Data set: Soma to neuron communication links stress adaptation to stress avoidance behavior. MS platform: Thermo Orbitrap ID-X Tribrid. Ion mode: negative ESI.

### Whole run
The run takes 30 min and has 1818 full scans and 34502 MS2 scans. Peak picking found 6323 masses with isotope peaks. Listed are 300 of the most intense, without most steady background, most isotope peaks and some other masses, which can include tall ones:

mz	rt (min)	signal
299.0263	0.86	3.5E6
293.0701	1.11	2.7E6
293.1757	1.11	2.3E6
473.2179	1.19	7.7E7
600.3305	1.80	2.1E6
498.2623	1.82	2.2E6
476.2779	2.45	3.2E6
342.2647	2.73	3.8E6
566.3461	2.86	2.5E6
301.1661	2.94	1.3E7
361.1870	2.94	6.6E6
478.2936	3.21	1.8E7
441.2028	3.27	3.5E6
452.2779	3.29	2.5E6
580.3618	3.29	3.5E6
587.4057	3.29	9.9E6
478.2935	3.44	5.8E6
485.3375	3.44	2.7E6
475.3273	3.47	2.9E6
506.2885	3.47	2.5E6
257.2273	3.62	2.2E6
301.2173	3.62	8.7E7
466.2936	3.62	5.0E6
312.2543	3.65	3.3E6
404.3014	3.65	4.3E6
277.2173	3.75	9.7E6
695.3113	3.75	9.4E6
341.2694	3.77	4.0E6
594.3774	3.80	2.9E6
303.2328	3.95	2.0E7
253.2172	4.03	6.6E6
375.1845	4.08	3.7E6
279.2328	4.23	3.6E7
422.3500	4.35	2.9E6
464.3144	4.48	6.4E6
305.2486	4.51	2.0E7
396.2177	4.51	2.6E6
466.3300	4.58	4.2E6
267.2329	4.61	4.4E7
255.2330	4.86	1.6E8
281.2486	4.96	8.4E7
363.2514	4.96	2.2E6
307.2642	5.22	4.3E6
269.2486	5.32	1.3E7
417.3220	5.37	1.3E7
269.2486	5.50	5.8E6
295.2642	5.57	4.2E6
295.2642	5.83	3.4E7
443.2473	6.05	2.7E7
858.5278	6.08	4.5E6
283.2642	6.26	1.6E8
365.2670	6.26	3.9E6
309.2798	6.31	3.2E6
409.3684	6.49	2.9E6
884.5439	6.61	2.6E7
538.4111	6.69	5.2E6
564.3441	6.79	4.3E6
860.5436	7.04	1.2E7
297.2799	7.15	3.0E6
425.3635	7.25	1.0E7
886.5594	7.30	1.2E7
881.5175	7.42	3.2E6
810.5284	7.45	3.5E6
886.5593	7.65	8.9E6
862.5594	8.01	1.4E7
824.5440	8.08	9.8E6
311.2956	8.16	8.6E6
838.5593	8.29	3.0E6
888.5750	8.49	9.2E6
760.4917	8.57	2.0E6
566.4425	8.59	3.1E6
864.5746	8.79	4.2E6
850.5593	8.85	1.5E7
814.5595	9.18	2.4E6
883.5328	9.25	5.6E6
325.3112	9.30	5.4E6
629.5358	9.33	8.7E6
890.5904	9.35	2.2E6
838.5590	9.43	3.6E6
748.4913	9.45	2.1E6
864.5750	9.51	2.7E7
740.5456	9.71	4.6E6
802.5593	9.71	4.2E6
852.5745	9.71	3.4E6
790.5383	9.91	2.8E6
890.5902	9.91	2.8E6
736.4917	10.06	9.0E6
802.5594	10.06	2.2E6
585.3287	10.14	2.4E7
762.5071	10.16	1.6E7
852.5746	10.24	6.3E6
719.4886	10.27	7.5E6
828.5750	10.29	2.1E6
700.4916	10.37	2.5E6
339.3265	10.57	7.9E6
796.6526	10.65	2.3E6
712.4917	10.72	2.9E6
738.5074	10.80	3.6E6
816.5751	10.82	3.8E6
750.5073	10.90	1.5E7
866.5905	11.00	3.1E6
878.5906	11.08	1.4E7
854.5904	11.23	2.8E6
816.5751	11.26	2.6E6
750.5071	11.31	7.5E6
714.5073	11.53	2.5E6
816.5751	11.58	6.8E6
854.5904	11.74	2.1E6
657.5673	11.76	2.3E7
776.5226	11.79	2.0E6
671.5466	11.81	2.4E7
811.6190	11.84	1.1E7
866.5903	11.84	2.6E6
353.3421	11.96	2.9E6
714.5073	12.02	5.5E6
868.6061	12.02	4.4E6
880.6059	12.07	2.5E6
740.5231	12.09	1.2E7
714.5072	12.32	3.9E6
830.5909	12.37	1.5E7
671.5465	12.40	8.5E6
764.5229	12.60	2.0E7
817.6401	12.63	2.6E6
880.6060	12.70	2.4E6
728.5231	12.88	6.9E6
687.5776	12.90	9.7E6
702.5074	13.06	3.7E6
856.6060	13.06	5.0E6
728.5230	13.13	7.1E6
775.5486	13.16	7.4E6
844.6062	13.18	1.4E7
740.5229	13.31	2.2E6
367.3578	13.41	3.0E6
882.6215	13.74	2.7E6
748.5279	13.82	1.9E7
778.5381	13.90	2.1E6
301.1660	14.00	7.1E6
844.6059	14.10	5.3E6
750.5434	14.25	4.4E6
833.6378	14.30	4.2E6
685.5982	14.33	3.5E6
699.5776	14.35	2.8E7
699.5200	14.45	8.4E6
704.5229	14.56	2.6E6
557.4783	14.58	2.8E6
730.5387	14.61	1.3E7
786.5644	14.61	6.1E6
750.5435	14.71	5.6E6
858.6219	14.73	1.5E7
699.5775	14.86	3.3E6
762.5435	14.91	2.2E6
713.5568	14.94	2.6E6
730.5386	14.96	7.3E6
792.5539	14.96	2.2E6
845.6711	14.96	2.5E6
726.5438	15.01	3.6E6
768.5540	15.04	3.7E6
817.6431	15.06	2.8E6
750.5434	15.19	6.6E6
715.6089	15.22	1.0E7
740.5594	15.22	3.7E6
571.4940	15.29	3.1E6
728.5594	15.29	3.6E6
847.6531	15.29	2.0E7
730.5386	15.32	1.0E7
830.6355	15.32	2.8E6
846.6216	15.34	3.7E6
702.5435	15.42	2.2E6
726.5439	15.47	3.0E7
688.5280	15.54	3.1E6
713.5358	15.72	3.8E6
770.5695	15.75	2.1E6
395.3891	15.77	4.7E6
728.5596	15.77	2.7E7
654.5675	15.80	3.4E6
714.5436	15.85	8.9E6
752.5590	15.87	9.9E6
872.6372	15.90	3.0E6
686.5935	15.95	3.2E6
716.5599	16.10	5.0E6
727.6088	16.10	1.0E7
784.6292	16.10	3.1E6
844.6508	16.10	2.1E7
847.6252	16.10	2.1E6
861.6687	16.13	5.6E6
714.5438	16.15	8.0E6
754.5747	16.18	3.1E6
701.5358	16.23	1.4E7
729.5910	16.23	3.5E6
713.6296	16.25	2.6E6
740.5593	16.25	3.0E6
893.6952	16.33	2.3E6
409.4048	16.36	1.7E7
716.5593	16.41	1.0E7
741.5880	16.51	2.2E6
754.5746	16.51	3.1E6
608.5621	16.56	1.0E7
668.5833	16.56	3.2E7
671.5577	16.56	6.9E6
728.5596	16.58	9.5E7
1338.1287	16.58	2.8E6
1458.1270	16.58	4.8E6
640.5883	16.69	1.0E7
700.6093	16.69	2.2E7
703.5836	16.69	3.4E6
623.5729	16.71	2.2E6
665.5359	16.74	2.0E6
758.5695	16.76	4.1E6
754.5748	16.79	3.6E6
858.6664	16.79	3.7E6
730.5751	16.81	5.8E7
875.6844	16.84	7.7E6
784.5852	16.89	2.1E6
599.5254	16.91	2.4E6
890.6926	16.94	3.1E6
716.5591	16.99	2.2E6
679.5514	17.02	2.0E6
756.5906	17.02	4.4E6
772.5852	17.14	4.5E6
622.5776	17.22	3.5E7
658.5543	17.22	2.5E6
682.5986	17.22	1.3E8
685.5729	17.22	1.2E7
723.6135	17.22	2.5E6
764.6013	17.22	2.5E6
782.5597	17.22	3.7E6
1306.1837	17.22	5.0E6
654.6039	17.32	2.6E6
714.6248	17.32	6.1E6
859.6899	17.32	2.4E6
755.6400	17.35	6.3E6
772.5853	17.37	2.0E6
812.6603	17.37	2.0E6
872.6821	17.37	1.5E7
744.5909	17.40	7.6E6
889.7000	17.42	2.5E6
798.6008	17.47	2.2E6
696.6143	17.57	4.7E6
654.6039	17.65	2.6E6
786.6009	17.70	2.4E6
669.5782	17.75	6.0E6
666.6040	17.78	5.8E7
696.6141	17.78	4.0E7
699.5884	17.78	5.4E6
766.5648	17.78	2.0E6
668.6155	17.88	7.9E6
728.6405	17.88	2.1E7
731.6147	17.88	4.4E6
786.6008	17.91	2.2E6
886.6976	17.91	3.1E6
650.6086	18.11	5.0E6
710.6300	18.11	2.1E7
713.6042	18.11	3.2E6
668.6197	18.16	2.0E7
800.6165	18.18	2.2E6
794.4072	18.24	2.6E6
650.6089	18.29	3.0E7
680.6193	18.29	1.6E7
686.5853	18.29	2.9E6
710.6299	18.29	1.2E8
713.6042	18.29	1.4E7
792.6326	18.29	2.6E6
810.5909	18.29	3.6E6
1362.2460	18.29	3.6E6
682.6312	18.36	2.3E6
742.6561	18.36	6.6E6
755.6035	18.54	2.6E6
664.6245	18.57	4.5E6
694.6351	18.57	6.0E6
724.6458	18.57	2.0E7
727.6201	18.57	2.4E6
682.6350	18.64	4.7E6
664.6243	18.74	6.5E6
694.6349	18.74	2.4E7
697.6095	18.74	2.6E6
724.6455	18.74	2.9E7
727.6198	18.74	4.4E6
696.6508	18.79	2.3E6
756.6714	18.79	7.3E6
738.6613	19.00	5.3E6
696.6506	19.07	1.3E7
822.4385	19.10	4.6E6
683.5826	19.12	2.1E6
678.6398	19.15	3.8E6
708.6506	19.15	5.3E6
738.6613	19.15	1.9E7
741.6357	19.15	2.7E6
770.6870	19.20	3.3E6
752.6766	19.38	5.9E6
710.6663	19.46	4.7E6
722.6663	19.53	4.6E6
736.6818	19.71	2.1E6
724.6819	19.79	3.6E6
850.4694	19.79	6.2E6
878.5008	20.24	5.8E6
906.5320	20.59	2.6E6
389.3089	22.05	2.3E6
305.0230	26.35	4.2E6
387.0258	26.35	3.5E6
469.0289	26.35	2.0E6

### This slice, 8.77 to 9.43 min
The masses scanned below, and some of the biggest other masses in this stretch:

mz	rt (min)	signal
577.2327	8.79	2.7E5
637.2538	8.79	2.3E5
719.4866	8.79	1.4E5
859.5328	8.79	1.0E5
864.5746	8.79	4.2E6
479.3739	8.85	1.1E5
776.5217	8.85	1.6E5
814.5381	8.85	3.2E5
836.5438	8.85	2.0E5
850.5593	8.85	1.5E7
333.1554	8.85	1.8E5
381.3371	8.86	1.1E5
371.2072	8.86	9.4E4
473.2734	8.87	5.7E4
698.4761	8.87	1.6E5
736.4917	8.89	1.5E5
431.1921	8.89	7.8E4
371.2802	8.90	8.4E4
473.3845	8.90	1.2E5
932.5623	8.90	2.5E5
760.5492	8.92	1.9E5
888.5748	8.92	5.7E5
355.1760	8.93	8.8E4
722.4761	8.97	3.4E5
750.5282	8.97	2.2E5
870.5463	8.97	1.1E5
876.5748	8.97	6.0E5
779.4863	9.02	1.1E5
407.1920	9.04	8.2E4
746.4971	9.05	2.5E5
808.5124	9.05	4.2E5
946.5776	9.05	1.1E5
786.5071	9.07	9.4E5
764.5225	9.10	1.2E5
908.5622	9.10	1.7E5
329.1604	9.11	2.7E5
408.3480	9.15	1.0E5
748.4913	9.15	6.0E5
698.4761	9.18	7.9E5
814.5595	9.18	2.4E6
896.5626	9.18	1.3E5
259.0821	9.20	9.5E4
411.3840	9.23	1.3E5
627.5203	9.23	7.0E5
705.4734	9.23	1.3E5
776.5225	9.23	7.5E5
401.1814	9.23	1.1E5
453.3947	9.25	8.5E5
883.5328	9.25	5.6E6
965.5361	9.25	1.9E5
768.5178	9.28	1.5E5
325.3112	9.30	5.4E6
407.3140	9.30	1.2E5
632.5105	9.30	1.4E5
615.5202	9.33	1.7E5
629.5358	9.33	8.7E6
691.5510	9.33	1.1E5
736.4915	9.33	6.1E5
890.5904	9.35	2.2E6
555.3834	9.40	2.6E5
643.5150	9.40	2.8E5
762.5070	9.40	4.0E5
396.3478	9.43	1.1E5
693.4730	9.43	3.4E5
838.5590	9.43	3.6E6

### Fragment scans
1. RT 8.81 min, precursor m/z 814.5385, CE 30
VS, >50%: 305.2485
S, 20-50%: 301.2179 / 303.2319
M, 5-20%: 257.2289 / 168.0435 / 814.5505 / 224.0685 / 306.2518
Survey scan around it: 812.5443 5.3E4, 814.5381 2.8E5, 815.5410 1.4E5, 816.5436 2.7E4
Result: Ion C47H77NO8P-, likely [M-H]- of C47H78NO8P; structure open.
Ranked candidates for C47H78NO8P [M-H]-: 44% CCC=CCC=CCC=CCC=CCC=CCCCC(=O)OC(COC(=O)CCCCCCC=CCC=CCC=CCCCCC)COP(=O)(O)OCCN(C)C; 56% not listed
Annotated peaks: m/z 168.0435 C4H11NO4P-; m/z 224.0685 C7H15NO5P-; m/z 301.2179 C20H29O2-; m/z 305.2485 C20H33O2-

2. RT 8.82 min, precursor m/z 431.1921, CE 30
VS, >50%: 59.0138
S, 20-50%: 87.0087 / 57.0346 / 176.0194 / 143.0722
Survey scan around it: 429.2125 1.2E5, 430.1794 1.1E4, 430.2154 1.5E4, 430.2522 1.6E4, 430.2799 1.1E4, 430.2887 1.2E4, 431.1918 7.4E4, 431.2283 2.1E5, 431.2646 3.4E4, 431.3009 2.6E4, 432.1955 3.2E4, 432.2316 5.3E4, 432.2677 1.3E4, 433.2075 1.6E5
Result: Composition C20H31O10-; not identified further.
Annotated peaks: m/z 57.0346 C3H5O-; m/z 59.0138 C2H3O2-; m/z 87.0087 C3H3O3-; m/z 143.0722 C7H11O3-

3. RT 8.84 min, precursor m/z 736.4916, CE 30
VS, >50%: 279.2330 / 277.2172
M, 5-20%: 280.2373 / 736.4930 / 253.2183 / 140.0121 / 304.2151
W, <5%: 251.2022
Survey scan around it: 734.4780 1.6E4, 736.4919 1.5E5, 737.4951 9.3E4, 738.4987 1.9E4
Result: [M-H]- of PE 18:2_18:3, C41H72NO8P (rule-based lipid annotation).
Annotated peaks: m/z 140.0121 C2H7NO4P-; m/z 251.2022 C16H27O2-; m/z 253.2183 C16H29O2-; m/z 277.2172 C18H29O2-; m/z 279.2330 C18H31O2-; m/z 736.4930 precursor

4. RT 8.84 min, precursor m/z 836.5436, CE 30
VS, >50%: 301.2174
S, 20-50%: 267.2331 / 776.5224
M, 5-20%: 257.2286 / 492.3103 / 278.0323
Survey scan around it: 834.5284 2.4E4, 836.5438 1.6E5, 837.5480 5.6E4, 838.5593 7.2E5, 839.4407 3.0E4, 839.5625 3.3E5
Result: [M+HCOO]- of PC 17:1_20:5, C45H78NO8P (rule-based lipid annotation).
Annotated peaks: m/z 267.2331 C17H31O2-; m/z 301.2174 C20H29O2-; m/z 492.3103 C24H47NO7P-; m/z 776.5224 C44H75NO8P-

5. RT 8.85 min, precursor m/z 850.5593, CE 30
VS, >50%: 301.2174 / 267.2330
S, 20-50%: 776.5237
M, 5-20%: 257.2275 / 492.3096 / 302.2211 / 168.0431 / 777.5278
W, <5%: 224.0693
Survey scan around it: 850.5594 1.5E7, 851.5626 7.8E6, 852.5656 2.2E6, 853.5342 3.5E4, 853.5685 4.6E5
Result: PC 17:1_20:5, C45H78NO8P, [M+CH3COO]-; phosphatidylcholine by its class-specific fragments.
Annotated peaks: m/z 168.0431 C4H11NO4P-; m/z 224.0693 C7H15NO5P-; m/z 257.2275 C19H29-; m/z 267.2330 C17H31O2-; m/z 301.2174 C20H29O2-; m/z 492.3096 C24H47NO7P-; m/z 776.5237 C44H75NO8P-

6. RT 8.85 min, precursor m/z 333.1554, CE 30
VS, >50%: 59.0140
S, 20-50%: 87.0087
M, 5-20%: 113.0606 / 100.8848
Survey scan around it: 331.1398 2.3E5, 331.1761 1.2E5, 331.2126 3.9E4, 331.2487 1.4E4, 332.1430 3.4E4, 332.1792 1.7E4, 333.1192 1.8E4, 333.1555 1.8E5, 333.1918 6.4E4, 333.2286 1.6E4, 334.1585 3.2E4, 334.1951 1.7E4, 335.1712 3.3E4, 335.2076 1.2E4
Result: Composition C15H25O8-; not identified further.
Annotated peaks: m/z 59.0140 C2H3O2-; m/z 87.0087 C3H3O3-; m/z 113.0606 C6H9O2-

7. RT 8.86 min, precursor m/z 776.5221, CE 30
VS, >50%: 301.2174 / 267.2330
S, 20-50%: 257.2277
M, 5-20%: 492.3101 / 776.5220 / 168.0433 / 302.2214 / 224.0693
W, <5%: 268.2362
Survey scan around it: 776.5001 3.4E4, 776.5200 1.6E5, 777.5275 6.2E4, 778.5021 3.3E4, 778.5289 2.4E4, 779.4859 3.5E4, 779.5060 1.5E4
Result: Ion C44H75NO8P-, likely [M-H]- of C44H76NO8P; structure open.
Ranked candidates for C44H76NO8P [M-H]-: 13% CCC=CCC=CCC=CCC=CCC=CCCCC(=O)OC(COC(=O)CCCCCCCC=CCCCCCCC)COP(=O)(O)OCCN(C)C (in silico); 3% CCC=CCC=CCC=CCC=CCC=CCCCC(=O)OCC(COP(=O)(O)OCCN(C)C)OC(=O)CCCCCCCC=CCCCCCCC (in silico); 84% not listed
Annotated peaks: m/z 168.0433 C4H11NO4P-; m/z 224.0693 C7H15NO5P-; m/z 257.2277 C19H29-; m/z 267.2330 C17H31O2-; m/z 301.2174 C20H29O2-; m/z 492.3101 C24H47NO7P-; m/z 776.5220 precursor

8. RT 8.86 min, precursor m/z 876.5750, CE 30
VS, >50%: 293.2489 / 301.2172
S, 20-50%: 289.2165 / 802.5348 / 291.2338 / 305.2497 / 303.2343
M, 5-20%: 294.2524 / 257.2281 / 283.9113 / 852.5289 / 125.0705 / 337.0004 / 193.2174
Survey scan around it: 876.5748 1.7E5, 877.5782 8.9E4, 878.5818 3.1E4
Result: Fragments are those of a phosphatidylcholine. Mass fits PC 39:7, C47H80NO8P, as [M+CH3COO]-. Only the total of carbons and double bonds is known.
Annotated peaks: m/z 257.2281 C19H29-; m/z 289.2165 C19H29O2-; m/z 291.2338 C19H31O2-; m/z 293.2489 C19H33O2-; m/z 301.2172 C20H29O2-

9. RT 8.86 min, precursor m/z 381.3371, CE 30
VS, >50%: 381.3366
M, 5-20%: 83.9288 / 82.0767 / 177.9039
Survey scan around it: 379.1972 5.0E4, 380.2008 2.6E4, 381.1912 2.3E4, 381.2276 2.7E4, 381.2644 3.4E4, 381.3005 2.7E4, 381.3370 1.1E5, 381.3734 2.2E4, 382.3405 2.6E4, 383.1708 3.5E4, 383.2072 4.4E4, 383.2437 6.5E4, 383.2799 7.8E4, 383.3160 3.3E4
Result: Ion formula probably C24H45O3-. A better scan would help confirm this. The spectrum may be mixed.

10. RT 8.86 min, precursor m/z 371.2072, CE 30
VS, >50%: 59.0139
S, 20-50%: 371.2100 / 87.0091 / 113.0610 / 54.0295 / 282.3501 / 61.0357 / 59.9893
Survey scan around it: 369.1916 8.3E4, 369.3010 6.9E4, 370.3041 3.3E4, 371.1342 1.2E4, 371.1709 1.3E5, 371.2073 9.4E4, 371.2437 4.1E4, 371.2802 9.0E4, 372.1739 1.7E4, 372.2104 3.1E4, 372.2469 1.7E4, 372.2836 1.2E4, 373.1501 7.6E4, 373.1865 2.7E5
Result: Composition C19H31O7-; not identified further. A better scan would help confirm this. The spectrum may be mixed.
Annotated peaks: m/z 59.0139 C2H3O2-; m/z 87.0091 C3H3O3-; m/z 113.0610 C6H9O2-; m/z 371.2100 precursor

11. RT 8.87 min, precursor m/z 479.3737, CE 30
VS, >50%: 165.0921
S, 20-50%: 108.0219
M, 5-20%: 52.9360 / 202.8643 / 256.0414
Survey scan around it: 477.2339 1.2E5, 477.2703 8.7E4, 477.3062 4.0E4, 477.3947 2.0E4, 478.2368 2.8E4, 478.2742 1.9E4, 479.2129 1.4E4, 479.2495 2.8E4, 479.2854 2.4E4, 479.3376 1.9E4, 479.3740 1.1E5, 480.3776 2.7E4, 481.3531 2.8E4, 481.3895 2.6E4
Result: Ion C29H51O5-, likely [M-H]- of C29H52O5; structure open. A better scan would help confirm this.
Annotated peaks: m/z 108.0219 C6H4O2-•; m/z 165.0921 C10H13O2-

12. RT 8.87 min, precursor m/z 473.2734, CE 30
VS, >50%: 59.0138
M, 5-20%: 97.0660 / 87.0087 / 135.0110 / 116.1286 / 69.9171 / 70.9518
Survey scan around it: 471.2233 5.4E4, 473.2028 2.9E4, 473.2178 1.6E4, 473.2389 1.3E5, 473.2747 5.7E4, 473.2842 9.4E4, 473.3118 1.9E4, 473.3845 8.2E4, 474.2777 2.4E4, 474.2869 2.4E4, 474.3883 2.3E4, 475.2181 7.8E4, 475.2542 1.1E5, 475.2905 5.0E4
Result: No confident match or formula. The spectrum may be mixed.

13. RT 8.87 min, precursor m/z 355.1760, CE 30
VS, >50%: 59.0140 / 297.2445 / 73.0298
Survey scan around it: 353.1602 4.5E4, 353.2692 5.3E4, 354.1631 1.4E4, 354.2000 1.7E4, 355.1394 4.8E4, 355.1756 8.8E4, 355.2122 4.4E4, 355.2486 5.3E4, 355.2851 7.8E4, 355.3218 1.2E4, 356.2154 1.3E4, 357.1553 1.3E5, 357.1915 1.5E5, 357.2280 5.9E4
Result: Ion formula probably C18H27O7-. The spectrum may be mixed.
Annotated peaks: m/z 59.0140 C2H3O2-; m/z 73.0298 C3H5O2-

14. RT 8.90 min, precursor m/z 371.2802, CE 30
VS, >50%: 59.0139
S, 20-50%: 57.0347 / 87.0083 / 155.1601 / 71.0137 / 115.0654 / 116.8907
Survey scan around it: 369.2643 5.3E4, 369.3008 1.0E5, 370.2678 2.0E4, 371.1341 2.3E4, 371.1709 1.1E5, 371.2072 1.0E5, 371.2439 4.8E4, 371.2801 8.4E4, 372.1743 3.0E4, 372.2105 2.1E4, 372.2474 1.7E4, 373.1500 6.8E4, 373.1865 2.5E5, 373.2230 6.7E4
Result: Ion formula probably C21H39O5-. The spectrum may be mixed.
Annotated peaks: m/z 57.0347 C3H5O-; m/z 59.0139 C2H3O2-; m/z 71.0137 C3H3O2-; m/z 87.0083 C3H3O3-

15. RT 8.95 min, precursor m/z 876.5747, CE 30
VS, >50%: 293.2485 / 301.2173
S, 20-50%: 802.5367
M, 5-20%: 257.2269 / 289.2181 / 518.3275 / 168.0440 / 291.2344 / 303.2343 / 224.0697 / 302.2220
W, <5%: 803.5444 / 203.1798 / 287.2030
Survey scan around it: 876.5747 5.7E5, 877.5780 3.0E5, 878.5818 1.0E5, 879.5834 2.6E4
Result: PC 19:2_20:5, C47H80NO8P, [M+CH3COO]-; phosphatidylcholine by its class-specific fragments.
Annotated peaks: m/z 168.0440 C4H11NO4P-; m/z 203.1798 C15H23-; m/z 224.0697 C7H15NO5P-; m/z 257.2269 C19H29-; m/z 289.2181 C19H29O2-; m/z 293.2485 C19H33O2-; m/z 301.2173 C20H29O2-

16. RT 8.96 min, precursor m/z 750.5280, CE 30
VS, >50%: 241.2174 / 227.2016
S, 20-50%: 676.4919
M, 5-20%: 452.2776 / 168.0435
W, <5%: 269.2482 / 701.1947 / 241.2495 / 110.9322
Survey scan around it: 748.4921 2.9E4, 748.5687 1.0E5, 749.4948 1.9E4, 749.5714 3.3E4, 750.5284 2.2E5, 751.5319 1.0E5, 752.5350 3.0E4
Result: PC 14:0_15:0, C37H74NO8P, [M+CH3COO]-; phosphatidylcholine by its class-specific fragments.
Annotated peaks: m/z 168.0435 C4H11NO4P-; m/z 227.2016 C14H27O2-; m/z 241.2174 C15H29O2-; m/z 269.2482 C17H33O2-; m/z 452.2776 C21H43NO7P-; m/z 676.4919 C36H71NO8P-

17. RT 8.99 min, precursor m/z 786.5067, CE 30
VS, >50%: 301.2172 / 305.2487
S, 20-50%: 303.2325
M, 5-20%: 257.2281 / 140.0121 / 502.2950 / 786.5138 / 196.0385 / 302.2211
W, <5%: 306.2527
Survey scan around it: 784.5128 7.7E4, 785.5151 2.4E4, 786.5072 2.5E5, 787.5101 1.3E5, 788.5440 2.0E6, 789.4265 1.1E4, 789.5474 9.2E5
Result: phosphatidylethanolamine; PE 20:3_20:5; C45H74NO8P; [M-H]-.
Annotated peaks: m/z 140.0121 C2H7NO4P-; m/z 196.0385 C5H11NO5P-; m/z 257.2281 C19H29-; m/z 301.2172 C20H29O2-; m/z 303.2325 C20H31O2-; m/z 305.2487 C20H33O2-; m/z 502.2950 C25H45NO7P-; m/z 786.5138 precursor

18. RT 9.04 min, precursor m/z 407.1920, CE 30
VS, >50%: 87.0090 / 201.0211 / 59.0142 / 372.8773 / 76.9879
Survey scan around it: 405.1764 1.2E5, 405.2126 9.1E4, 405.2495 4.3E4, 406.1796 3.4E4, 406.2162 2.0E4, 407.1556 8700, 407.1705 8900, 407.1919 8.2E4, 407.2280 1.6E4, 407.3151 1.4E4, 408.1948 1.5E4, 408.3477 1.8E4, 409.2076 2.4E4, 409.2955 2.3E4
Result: Composition C18H31O10-; not identified further.
Annotated peaks: m/z 59.0142 C2H3O2-; m/z 87.0090 C3H3O3-

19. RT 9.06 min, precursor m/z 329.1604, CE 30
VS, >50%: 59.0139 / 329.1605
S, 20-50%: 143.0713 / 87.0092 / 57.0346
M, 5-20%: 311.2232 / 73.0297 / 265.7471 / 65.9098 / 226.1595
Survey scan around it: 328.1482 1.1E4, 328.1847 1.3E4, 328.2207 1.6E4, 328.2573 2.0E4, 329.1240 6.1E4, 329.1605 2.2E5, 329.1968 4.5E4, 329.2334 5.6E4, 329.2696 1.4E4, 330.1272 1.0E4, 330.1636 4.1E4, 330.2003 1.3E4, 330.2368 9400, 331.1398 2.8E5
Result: Composition C16H25O7-; not identified further.
Annotated peaks: m/z 57.0346 C3H5O-; m/z 59.0139 C2H3O2-; m/z 73.0297 C3H5O2-; m/z 87.0092 C3H3O3-; m/z 143.0713 C7H11O3-; m/z 329.1605 precursor

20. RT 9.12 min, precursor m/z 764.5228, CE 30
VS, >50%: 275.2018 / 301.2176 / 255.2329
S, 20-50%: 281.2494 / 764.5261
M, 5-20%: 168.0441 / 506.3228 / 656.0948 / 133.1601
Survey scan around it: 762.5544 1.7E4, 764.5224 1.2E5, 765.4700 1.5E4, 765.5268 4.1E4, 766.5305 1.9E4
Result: Ion C43H75NO8P-, likely [M-H]- of C43H76NO8P; structure open.
Annotated peaks: m/z 168.0441 C4H11NO4P-; m/z 255.2329 C16H31O2-; m/z 275.2018 C18H27O2-; m/z 281.2494 C18H33O2-; m/z 301.2176 C20H29O2-; m/z 764.5261 precursor

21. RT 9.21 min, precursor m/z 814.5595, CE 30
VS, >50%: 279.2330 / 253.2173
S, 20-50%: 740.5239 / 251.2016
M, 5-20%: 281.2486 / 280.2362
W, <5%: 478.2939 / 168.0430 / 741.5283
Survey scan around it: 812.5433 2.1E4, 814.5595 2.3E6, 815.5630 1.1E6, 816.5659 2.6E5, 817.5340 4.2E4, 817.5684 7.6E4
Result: [M+CH3COO]- of PC 16:1_18:2, C42H78NO8P (rule-based lipid annotation).
Annotated peaks: m/z 168.0430 C4H11NO4P-; m/z 251.2016 C16H27O2-; m/z 253.2173 C16H29O2-; m/z 279.2330 C18H31O2-; m/z 281.2486 C18H33O2-; m/z 478.2939 C23H45NO7P-; m/z 740.5239 C41H75NO8P-

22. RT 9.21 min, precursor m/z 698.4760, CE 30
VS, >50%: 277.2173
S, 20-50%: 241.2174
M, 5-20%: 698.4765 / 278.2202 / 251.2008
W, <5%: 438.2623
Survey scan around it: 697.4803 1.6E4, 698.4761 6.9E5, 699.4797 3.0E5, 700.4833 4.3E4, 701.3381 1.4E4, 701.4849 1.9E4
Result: phosphatidylethanolamine; PE 15:0_18:3; C38H70NO8P; [M-H]-.
Annotated peaks: m/z 241.2174 C15H29O2-; m/z 251.2008 C16H27O2-; m/z 277.2173 C18H29O2-; m/z 438.2623 C20H41NO7P-; m/z 698.4765 precursor

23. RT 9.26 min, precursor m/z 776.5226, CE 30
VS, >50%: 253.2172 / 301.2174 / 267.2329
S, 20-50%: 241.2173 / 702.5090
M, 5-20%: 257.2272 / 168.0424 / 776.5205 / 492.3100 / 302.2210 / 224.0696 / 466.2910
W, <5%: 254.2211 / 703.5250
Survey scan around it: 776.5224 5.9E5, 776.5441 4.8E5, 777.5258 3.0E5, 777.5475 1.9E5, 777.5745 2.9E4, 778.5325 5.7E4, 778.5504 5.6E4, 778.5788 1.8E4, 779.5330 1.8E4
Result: Comes out with scan 21, and together they fit one molecule, C42H78NO8P, as [M+CH3COO]- there and [M+Na-2H]- here. From this scan alone: Ion C44H75NO8P-, likely [M-H]- of C44H76NO8P; structure open.
Annotated peaks: m/z 168.0424 C4H11NO4P-; m/z 224.0696 C7H15NO5P-; m/z 241.2173 C15H29O2-; m/z 253.2172 C16H29O2-; m/z 257.2272 C19H29-; m/z 267.2329 C17H31O2-; m/z 301.2174 C20H29O2-; m/z 492.3100 C24H47NO7P-; m/z 776.5205 precursor

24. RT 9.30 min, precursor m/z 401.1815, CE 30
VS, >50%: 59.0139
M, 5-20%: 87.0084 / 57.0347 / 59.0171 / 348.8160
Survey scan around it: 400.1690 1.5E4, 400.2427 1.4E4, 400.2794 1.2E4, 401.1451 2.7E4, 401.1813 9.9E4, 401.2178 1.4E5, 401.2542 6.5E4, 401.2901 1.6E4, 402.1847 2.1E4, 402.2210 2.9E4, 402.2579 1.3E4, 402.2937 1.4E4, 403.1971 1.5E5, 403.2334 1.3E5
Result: Composition C19H29O9-; not identified further.
Annotated peaks: m/z 57.0347 C3H5O-; m/z 59.0139 C2H3O2-; m/z 87.0084 C3H3O3-

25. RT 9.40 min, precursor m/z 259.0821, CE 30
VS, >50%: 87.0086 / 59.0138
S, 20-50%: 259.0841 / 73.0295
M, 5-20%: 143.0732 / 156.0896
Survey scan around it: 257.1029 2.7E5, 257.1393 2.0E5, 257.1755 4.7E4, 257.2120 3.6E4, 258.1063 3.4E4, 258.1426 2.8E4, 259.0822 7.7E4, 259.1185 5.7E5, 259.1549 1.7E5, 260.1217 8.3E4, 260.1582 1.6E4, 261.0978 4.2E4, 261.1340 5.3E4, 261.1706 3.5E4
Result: Composition C11H15O7-; not identified further.
Annotated peaks: m/z 59.0138 C2H3O2-; m/z 73.0295 C3H5O2-; m/z 87.0086 C3H3O3-; m/z 259.0841 precursor

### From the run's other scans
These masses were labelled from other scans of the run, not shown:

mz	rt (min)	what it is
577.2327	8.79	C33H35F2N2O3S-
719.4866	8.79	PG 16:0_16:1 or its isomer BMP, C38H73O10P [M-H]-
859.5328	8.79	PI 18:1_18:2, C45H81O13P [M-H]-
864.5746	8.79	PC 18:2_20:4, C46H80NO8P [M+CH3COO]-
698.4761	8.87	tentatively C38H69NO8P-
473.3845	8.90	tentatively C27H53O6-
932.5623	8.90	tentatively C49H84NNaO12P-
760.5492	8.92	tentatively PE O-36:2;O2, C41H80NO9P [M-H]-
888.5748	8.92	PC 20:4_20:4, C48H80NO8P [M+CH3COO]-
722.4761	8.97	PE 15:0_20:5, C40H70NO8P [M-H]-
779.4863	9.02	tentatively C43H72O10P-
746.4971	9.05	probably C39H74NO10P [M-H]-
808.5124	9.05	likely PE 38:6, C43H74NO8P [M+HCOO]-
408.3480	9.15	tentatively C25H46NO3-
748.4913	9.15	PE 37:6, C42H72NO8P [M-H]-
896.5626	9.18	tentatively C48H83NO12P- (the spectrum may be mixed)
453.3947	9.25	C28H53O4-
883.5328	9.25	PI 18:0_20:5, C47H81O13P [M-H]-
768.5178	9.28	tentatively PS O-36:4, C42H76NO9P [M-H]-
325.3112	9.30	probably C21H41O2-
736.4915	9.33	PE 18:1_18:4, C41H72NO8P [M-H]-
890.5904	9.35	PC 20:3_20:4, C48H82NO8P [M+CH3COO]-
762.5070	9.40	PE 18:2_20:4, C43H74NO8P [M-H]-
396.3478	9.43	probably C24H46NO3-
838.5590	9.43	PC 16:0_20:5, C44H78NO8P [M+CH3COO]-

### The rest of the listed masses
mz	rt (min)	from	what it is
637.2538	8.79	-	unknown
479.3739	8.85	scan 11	probably C29H52O5 [M-H]-
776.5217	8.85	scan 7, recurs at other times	probably C44H76NO8P [M-H]- (perhaps background, or a peak's tail)
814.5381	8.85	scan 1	probably C47H78NO8P [M-H]-
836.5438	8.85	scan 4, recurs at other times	PC 17:1_20:5, C45H78NO8P [M+HCOO]- (perhaps background, or a peak's tail)
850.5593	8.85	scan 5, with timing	PC 17:1_20:5, C45H78NO8P [M+CH3COO]-, though it may just be [M+HCOO]- of the molecule that gives 864.5746 (PC 18:2_20:4)
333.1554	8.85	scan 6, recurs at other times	C15H25O8- (perhaps background, or a peak's tail)
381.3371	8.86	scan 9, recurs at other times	tentatively C24H45O3- (the spectrum may be mixed) (perhaps background, or a peak's tail)
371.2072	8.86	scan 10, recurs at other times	probably C19H31O7- (the spectrum may be mixed) (perhaps background, or a peak's tail)
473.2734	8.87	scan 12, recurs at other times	unknown (perhaps background, or a peak's tail)
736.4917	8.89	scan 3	PE 18:2_18:3, C41H72NO8P [M-H]-
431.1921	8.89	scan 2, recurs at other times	C20H31O10- (perhaps background, or a peak's tail)
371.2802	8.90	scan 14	tentatively C21H39O5- (the spectrum may be mixed)
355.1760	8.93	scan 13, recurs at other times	tentatively C18H27O7- (the spectrum may be mixed) (perhaps background, or a peak's tail)
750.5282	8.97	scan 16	PC 14:0_15:0, C37H74NO8P [M+CH3COO]-
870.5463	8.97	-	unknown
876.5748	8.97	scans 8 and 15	PC 39:7, C47H80NO8P [M+CH3COO]-
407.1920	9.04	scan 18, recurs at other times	C18H31O10- (perhaps background, or a peak's tail)
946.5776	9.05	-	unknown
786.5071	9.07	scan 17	PE 20:3_20:5, C45H74NO8P [M-H]-
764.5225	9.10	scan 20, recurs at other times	probably C43H76NO8P [M-H]- (perhaps background, or a peak's tail)
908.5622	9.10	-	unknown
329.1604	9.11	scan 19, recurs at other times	C16H25O7- (perhaps background, or a peak's tail)
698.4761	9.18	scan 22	PE 15:0_18:3, C38H70NO8P [M-H]-
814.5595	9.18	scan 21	PC 16:1_18:2, C42H78NO8P [M+CH3COO]-
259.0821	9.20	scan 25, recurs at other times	C11H15O7- (perhaps background, or a peak's tail)
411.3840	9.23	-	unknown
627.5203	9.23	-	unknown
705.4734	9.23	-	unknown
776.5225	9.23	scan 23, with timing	probably C44H76NO8P [M-H]-, though it may just be [M+Na-2H]- of the molecule that gives 814.5595 (PC 16:1_18:2)
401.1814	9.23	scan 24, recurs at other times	C19H29O9- (perhaps background, or a peak's tail)
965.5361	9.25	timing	probably [M-H+CH3COONa]- of the molecule that gives 883.5328 (PI 18:0_20:5)
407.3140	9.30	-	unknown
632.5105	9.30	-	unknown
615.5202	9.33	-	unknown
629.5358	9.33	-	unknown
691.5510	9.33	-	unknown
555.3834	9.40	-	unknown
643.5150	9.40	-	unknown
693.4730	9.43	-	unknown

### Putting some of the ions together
- At 9.25 min, 2 masses probably come from one molecule, PI 18:0_20:5 (C47H81O13P): 883.5328 [M-H]- and 965.5361 [M-H+CH3COONa]-.